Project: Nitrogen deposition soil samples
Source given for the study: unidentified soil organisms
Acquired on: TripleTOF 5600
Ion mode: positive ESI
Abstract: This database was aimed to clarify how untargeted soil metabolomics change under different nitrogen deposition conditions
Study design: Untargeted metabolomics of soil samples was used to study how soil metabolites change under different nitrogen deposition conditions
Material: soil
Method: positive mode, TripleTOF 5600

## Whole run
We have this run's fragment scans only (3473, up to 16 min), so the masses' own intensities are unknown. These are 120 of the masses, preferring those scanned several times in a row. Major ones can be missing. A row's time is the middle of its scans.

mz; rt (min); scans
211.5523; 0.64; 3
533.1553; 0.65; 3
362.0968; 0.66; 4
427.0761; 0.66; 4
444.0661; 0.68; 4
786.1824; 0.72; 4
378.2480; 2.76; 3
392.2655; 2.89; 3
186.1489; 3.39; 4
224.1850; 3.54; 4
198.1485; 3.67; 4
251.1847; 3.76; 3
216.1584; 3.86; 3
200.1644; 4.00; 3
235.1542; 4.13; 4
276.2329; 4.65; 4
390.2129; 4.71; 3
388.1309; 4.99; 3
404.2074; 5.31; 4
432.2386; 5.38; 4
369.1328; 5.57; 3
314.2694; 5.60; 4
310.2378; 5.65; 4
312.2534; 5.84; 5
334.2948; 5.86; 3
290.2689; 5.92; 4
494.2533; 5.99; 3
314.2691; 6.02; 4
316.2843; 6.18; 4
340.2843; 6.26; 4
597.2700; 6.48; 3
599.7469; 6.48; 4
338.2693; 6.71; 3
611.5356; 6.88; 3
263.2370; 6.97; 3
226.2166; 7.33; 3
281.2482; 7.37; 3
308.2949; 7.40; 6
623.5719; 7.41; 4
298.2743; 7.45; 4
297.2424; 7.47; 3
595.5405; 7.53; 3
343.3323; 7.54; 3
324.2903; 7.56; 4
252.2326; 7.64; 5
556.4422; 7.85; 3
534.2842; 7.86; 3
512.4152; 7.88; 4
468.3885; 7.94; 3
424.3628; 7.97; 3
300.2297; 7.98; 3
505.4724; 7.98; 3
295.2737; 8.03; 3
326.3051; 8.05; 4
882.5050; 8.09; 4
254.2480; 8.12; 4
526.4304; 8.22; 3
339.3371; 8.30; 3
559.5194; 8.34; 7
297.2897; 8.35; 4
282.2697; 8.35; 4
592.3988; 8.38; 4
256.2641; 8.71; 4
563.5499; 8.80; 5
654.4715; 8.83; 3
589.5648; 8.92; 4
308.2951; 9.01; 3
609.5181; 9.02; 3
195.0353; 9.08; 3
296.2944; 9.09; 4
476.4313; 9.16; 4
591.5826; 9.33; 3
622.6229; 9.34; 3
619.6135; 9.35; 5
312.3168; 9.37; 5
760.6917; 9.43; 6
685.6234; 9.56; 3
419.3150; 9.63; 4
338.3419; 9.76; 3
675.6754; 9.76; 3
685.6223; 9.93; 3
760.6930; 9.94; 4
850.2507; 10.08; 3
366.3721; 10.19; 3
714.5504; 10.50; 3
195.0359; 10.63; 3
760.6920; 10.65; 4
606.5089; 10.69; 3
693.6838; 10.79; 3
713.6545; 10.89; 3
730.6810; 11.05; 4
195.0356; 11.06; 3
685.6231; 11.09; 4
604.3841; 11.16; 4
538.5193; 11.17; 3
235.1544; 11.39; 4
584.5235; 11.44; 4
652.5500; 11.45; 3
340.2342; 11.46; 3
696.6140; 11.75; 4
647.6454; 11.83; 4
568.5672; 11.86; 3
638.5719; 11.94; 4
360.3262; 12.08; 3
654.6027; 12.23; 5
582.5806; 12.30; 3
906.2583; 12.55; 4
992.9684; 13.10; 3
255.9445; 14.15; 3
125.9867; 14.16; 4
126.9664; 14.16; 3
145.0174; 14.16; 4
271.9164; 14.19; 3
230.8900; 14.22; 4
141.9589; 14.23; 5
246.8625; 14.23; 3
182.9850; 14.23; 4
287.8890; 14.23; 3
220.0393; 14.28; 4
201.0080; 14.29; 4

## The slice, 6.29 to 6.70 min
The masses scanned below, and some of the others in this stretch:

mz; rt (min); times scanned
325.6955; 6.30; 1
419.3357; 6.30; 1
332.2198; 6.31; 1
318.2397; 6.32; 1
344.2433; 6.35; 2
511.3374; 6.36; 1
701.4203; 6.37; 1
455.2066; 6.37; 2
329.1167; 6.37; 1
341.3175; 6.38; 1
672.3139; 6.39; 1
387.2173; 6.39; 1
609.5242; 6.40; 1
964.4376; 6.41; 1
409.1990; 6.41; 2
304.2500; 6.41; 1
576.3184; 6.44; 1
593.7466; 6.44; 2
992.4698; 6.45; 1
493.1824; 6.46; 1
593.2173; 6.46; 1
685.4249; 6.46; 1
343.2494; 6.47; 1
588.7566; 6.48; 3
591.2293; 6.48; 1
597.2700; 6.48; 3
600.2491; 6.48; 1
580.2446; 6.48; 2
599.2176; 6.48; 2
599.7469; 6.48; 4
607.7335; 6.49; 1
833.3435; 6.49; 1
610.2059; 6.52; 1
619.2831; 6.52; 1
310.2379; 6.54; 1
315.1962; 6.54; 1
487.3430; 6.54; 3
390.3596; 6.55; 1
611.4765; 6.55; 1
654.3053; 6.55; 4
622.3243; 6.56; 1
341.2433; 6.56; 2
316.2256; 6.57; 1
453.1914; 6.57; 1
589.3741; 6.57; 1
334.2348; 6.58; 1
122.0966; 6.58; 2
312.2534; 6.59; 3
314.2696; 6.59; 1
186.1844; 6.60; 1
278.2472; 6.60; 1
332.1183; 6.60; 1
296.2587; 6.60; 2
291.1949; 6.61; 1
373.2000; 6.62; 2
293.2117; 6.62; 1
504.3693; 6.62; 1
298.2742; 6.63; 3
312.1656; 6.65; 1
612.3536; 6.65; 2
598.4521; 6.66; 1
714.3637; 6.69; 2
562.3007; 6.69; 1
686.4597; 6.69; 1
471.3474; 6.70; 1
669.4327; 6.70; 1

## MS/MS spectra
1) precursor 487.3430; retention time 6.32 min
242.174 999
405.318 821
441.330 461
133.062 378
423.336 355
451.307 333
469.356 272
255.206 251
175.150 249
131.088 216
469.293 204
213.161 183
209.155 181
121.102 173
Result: Ion formula C30H47O5+; adduct and structure open. This scan alone may not settle the call. Some main peaks are unassigned, so the spectrum may be mixed.

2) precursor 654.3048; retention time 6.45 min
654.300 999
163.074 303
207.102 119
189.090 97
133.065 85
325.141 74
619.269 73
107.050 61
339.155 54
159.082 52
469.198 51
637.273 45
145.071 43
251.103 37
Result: Losses from the precursor: H2O + NH3 to 619.269. Low-mass fragments fit 107.050 C7H7O+.

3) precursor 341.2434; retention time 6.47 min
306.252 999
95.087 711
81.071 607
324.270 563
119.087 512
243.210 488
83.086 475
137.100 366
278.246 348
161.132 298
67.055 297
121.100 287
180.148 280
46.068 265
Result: Low-mass fragments fit 161.132 C12H17+, 83.086 C6H11+, 67.055 C5H7+.

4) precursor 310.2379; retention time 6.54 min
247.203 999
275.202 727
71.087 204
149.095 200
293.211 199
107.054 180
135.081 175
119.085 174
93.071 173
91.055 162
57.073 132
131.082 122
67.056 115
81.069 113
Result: Ion formula C18H32NO3+; adduct and structure open. This scan alone may not settle the call.

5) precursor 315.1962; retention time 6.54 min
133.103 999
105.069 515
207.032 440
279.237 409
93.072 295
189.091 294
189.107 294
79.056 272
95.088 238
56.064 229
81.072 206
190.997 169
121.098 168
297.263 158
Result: Ion formula C20H27O3+; adduct and structure open. Some main peaks are unassigned, so the spectrum may be mixed.

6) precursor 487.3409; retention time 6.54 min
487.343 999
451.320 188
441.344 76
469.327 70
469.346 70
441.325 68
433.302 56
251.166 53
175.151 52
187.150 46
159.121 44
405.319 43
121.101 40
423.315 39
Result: Ion formula C30H47O5+; adduct and structure open. This scan alone may not settle the call.

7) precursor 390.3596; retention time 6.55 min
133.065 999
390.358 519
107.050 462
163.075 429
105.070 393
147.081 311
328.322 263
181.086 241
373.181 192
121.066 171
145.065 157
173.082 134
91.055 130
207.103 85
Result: Tentative composition C22H48NO4+.

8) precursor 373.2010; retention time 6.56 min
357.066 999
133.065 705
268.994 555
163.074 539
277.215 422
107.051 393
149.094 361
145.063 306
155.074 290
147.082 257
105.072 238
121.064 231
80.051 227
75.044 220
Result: C22H29O5+; most likely C22H28O5 as [M+H]+. No structure assigned. Some main peaks are unassigned, so the spectrum may be mixed.

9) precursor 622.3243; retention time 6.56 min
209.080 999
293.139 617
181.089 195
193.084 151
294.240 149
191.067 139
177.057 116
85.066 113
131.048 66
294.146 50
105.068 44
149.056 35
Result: [M+NH4]+ of C32H44O11; a weak lead is COc1cc(C(O)C(COC(=O)CC(C)C)Oc2c(OC)cc(C=CCOC(=O)CC(C)C)cc2OC)cc(OC)c1O or something close to it. Estimated probability 0.50.
Structure candidates for C32H44O11 [M+NH4]+, most likely first:
  0.34 COc1cc(C(O)C(COC(=O)CC(C)C)Oc2c(OC)cc(C=CCOC(=O)CC(C)C)cc2OC)cc(OC)c1O
  0.03 COc1cc(C(OC(=O)CC(C)C)C(C)Oc2c(OC)cc(C(O)C(C)OC(=O)CC(C)C)cc2OC)cc2c1OCO2 (in silico)
  0.63 something else
Peak assignments:
  131.048 C9H7O+
  177.057 C13H7N+•
  181.089 C13H11N+•
  209.080 C11H13O4+
  293.139 C16H21O5+

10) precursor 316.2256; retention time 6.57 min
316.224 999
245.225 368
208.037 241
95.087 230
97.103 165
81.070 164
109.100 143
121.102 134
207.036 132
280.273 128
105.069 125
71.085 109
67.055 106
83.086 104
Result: Tentatively the lipid FA 18:3;O amide (C18H31NO2, [M+Na]+). This ion alone may not settle the call. Estimated probability 0.50.
Peak assignments:
  67.055 C5H7+
  71.085 C5H11+
  81.070 C6H9+
  83.086 C6H11+
  105.069 C8H9+
  109.100 C8H13+
  121.102 C9H13+
  316.224 precursor

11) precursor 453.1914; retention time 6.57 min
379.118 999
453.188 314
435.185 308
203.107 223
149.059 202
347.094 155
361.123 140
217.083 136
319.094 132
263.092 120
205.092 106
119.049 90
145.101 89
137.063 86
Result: C26H29O7+; most likely C26H28O7 as [M+H]+. No structure assigned. This scan alone may not settle the call. Estimated probability 0.88.
Peak assignments:
  119.049 C8H7O+
  145.101 C11H13+
  149.059 C9H9O2+
  203.107 C13H15O2+
  263.092 C14H15O5+
  379.118 C22H19O6+ (loss of C4H10O)
  453.188 precursor

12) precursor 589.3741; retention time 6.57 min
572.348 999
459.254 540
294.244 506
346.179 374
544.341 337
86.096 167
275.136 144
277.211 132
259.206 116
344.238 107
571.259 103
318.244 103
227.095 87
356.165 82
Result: Losses from the precursor: NH3 to 572.348. Low-mass fragments fit 86.096 C5H12N+.

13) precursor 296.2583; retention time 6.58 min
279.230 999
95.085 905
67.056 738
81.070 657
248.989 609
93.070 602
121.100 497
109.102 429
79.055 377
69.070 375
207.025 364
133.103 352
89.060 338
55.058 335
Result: Ion formula C18H34NO2+; adduct and structure open. This scan alone may not settle the call.

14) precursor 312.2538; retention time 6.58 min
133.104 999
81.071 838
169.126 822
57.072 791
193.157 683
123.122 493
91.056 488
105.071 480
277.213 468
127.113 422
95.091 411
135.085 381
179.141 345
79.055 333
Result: Tentative composition C18H34NO3+. This scan alone may not settle the call. Some main peaks are unassigned, so the spectrum may be mixed.

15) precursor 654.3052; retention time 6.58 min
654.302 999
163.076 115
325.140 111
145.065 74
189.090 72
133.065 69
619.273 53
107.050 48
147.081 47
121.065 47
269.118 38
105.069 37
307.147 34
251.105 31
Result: C39H44NO8+; most likely C39H40O8 as [M+NH4]+. No structure assigned. This scan alone may not settle the call. Estimated probability 0.87.
Peak assignments:
  105.069 C8H9+
  121.065 C8H9O+
  133.065 C9H9O+
  145.065 C10H9O+
  147.081 C10H11O+
  163.076 C10H11O2+
  251.105 C17H15O2+
  269.118 C17H17O3+
  307.147 C24H19+
  619.273 C39H39O7+ (loss of H2O + NH3)
  654.302 precursor

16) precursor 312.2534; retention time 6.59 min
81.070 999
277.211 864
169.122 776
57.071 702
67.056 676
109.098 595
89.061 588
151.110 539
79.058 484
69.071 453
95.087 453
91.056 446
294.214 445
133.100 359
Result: Ion formula C18H34NO3+; adduct and structure open. This scan alone may not settle the call. Some main peaks are unassigned, so the spectrum may be mixed.

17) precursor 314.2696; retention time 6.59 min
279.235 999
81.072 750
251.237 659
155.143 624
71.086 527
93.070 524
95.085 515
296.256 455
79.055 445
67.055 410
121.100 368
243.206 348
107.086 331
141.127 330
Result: Ion formula C18H36NO3+; adduct and structure open. Estimated probability 1.00.
Peak assignments:
  67.055 C5H7+
  71.086 C5H11+
  79.055 C6H7+
  93.070 C7H9+
  95.085 C7H11+
  107.086 C8H11+
  141.127 C9H17O+
  155.143 C10H19O+
  251.237 C17H31O+ (loss of CH5NO2)

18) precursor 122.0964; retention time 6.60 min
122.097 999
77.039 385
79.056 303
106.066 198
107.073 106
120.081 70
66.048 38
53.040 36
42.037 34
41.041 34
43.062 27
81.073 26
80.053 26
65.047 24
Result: Ion formula C8H12N+; adduct and structure open. This scan alone may not settle the call.

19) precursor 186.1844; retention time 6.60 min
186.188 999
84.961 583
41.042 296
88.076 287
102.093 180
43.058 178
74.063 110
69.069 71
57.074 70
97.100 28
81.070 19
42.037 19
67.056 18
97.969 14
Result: Low-mass fragments fit 88.076 C4H10NO+, 69.069 C5H9+.

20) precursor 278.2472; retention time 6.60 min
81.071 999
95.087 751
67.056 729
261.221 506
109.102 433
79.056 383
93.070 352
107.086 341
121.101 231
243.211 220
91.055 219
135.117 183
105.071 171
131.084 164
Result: Ion formula C18H32NO+; adduct and structure open. Estimated probability 0.98.
Peak assignments:
  91.055 C7H7+
  93.070 C7H9+
  95.087 C7H11+
  105.071 C8H9+
  107.086 C8H11+
  109.102 C8H13+
  121.101 C9H13+
  135.117 C10H15+
  243.211 C18H27+ (loss of H2O + NH3)
  261.221 C18H29O+ (loss of NH3)

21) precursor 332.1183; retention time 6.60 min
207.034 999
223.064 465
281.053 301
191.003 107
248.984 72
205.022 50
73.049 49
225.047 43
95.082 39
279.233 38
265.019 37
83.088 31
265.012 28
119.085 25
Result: Likely siloxane background ion. Estimated probability 0.95.

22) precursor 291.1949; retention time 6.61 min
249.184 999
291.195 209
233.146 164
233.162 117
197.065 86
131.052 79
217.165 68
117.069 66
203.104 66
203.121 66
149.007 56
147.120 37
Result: Tentative composition C18H27O3+. Estimated probability 0.80.
Structure candidates for C18H26O3 [M+H]+, most likely first:
  0.30 CCCC1=C2CCC3C(OC(C)=O)CCC3C2CCC1=O
  0.09 COc1cc(C)c(OC(C)=O)c2c1C(C)CCC2C(C)C
  0.61 something else
Peak assignments:
  117.069 C9H9+
  249.184 C16H25O2+ (loss of C2H2O)
  291.195 precursor

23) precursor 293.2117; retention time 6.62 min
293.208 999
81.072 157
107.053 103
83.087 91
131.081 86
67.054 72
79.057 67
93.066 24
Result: Low-mass fragments fit 67.054 C5H7+.

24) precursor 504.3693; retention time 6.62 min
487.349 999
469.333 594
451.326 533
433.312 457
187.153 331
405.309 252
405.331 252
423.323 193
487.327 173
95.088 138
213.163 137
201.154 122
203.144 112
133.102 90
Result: C30H50NO5+; most likely C30H46O5 as [M+NH4]+. No structure assigned.

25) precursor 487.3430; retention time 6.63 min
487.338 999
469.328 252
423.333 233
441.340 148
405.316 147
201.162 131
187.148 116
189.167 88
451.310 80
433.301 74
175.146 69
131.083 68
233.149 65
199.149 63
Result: Appears at about the same time as scan 24, and together they fit one molecule, C30H46O5, as [M+NH4]+ there and [M+H]+ here. Without that clue: Losses from the precursor: CH2O2 to 441.340.

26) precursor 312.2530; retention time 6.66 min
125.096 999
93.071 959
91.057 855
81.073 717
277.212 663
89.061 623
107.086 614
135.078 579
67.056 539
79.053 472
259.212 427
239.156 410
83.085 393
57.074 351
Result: Ion formula C18H34NO3+; adduct and structure open. This scan alone may not settle the call.

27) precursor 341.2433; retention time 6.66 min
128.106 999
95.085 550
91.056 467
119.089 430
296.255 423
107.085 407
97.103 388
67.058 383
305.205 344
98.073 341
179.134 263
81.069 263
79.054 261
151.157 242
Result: Low-mass fragments fit 81.069 C6H9+, 79.054 C6H7+.

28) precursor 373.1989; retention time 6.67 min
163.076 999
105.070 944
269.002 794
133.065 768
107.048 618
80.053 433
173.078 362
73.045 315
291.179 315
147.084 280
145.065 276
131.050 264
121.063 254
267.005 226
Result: Tentative composition C22H29O5+. This ion alone may not settle the call.

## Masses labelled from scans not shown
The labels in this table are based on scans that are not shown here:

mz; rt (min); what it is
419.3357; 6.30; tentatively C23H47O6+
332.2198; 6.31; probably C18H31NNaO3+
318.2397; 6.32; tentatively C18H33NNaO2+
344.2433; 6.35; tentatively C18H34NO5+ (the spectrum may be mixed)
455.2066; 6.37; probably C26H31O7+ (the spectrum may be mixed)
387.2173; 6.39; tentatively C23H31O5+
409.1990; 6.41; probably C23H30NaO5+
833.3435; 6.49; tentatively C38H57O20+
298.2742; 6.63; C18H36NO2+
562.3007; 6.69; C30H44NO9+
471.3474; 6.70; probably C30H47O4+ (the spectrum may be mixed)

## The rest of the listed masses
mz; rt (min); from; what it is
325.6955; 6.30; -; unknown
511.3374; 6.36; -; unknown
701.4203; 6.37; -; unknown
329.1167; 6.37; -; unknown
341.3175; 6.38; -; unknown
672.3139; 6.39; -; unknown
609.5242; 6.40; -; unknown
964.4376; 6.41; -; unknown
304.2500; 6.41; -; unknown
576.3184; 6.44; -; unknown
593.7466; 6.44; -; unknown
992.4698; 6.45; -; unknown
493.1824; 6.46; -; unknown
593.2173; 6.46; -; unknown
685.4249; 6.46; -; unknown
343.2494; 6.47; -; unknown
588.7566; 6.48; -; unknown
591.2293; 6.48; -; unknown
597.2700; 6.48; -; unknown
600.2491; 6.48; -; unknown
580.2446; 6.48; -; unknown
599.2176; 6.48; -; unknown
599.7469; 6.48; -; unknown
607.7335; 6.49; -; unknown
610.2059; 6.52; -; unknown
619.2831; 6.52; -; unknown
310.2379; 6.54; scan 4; probably C18H32NO3+
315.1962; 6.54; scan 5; probably C20H27O3+ (the spectrum may be mixed)
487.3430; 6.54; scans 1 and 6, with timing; probably [M+H]+ of the molecule that gives 504.3693 (C30H46O5)
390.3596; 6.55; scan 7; tentatively C22H48NO4+
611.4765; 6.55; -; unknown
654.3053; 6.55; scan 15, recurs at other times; probably C39H40O8 [M+NH4]+ (perhaps background, or a peak's tail)
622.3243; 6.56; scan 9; tentatively COc1cc(C(O)C(COC(=O)CC(C)C)Oc2c(OC)cc(C=CCOC(=O)CC(C)C)cc2OC)cc(OC)c1O or an isomer, C32H44O11 [M+NH4]+
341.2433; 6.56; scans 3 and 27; unknown
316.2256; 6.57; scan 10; tentatively FA 18:3;O amide, C18H31NO2 [M+Na]+
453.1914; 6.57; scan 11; probably C26H28O7 [M+H]+
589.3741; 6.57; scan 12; unknown
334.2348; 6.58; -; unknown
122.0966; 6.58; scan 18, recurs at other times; probably C8H12N+ (perhaps background, or a peak's tail)
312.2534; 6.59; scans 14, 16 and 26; tentatively C18H34NO3+ (the spectrum may be mixed)
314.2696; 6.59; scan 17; C18H36NO3+
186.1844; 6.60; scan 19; unknown
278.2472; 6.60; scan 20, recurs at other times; C18H32NO+ (perhaps background, or a peak's tail)
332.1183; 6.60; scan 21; probably a siloxane background ion
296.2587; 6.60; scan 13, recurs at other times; probably C18H34NO2+ (perhaps background, or a peak's tail)
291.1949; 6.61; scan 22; tentatively C18H27O3+
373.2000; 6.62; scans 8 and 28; probably C22H28O5 [M+H]+ (the spectrum may be mixed)
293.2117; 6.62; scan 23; unknown
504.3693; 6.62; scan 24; probably C30H46O5 [M+NH4]+
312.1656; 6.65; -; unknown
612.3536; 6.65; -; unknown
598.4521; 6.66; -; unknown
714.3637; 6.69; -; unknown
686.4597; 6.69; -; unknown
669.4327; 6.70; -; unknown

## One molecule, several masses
- At 6.62 min, 2 masses probably come from one molecule, C30H46O5: 504.3693 [M+NH4]+ and 487.3430 [M+H]+.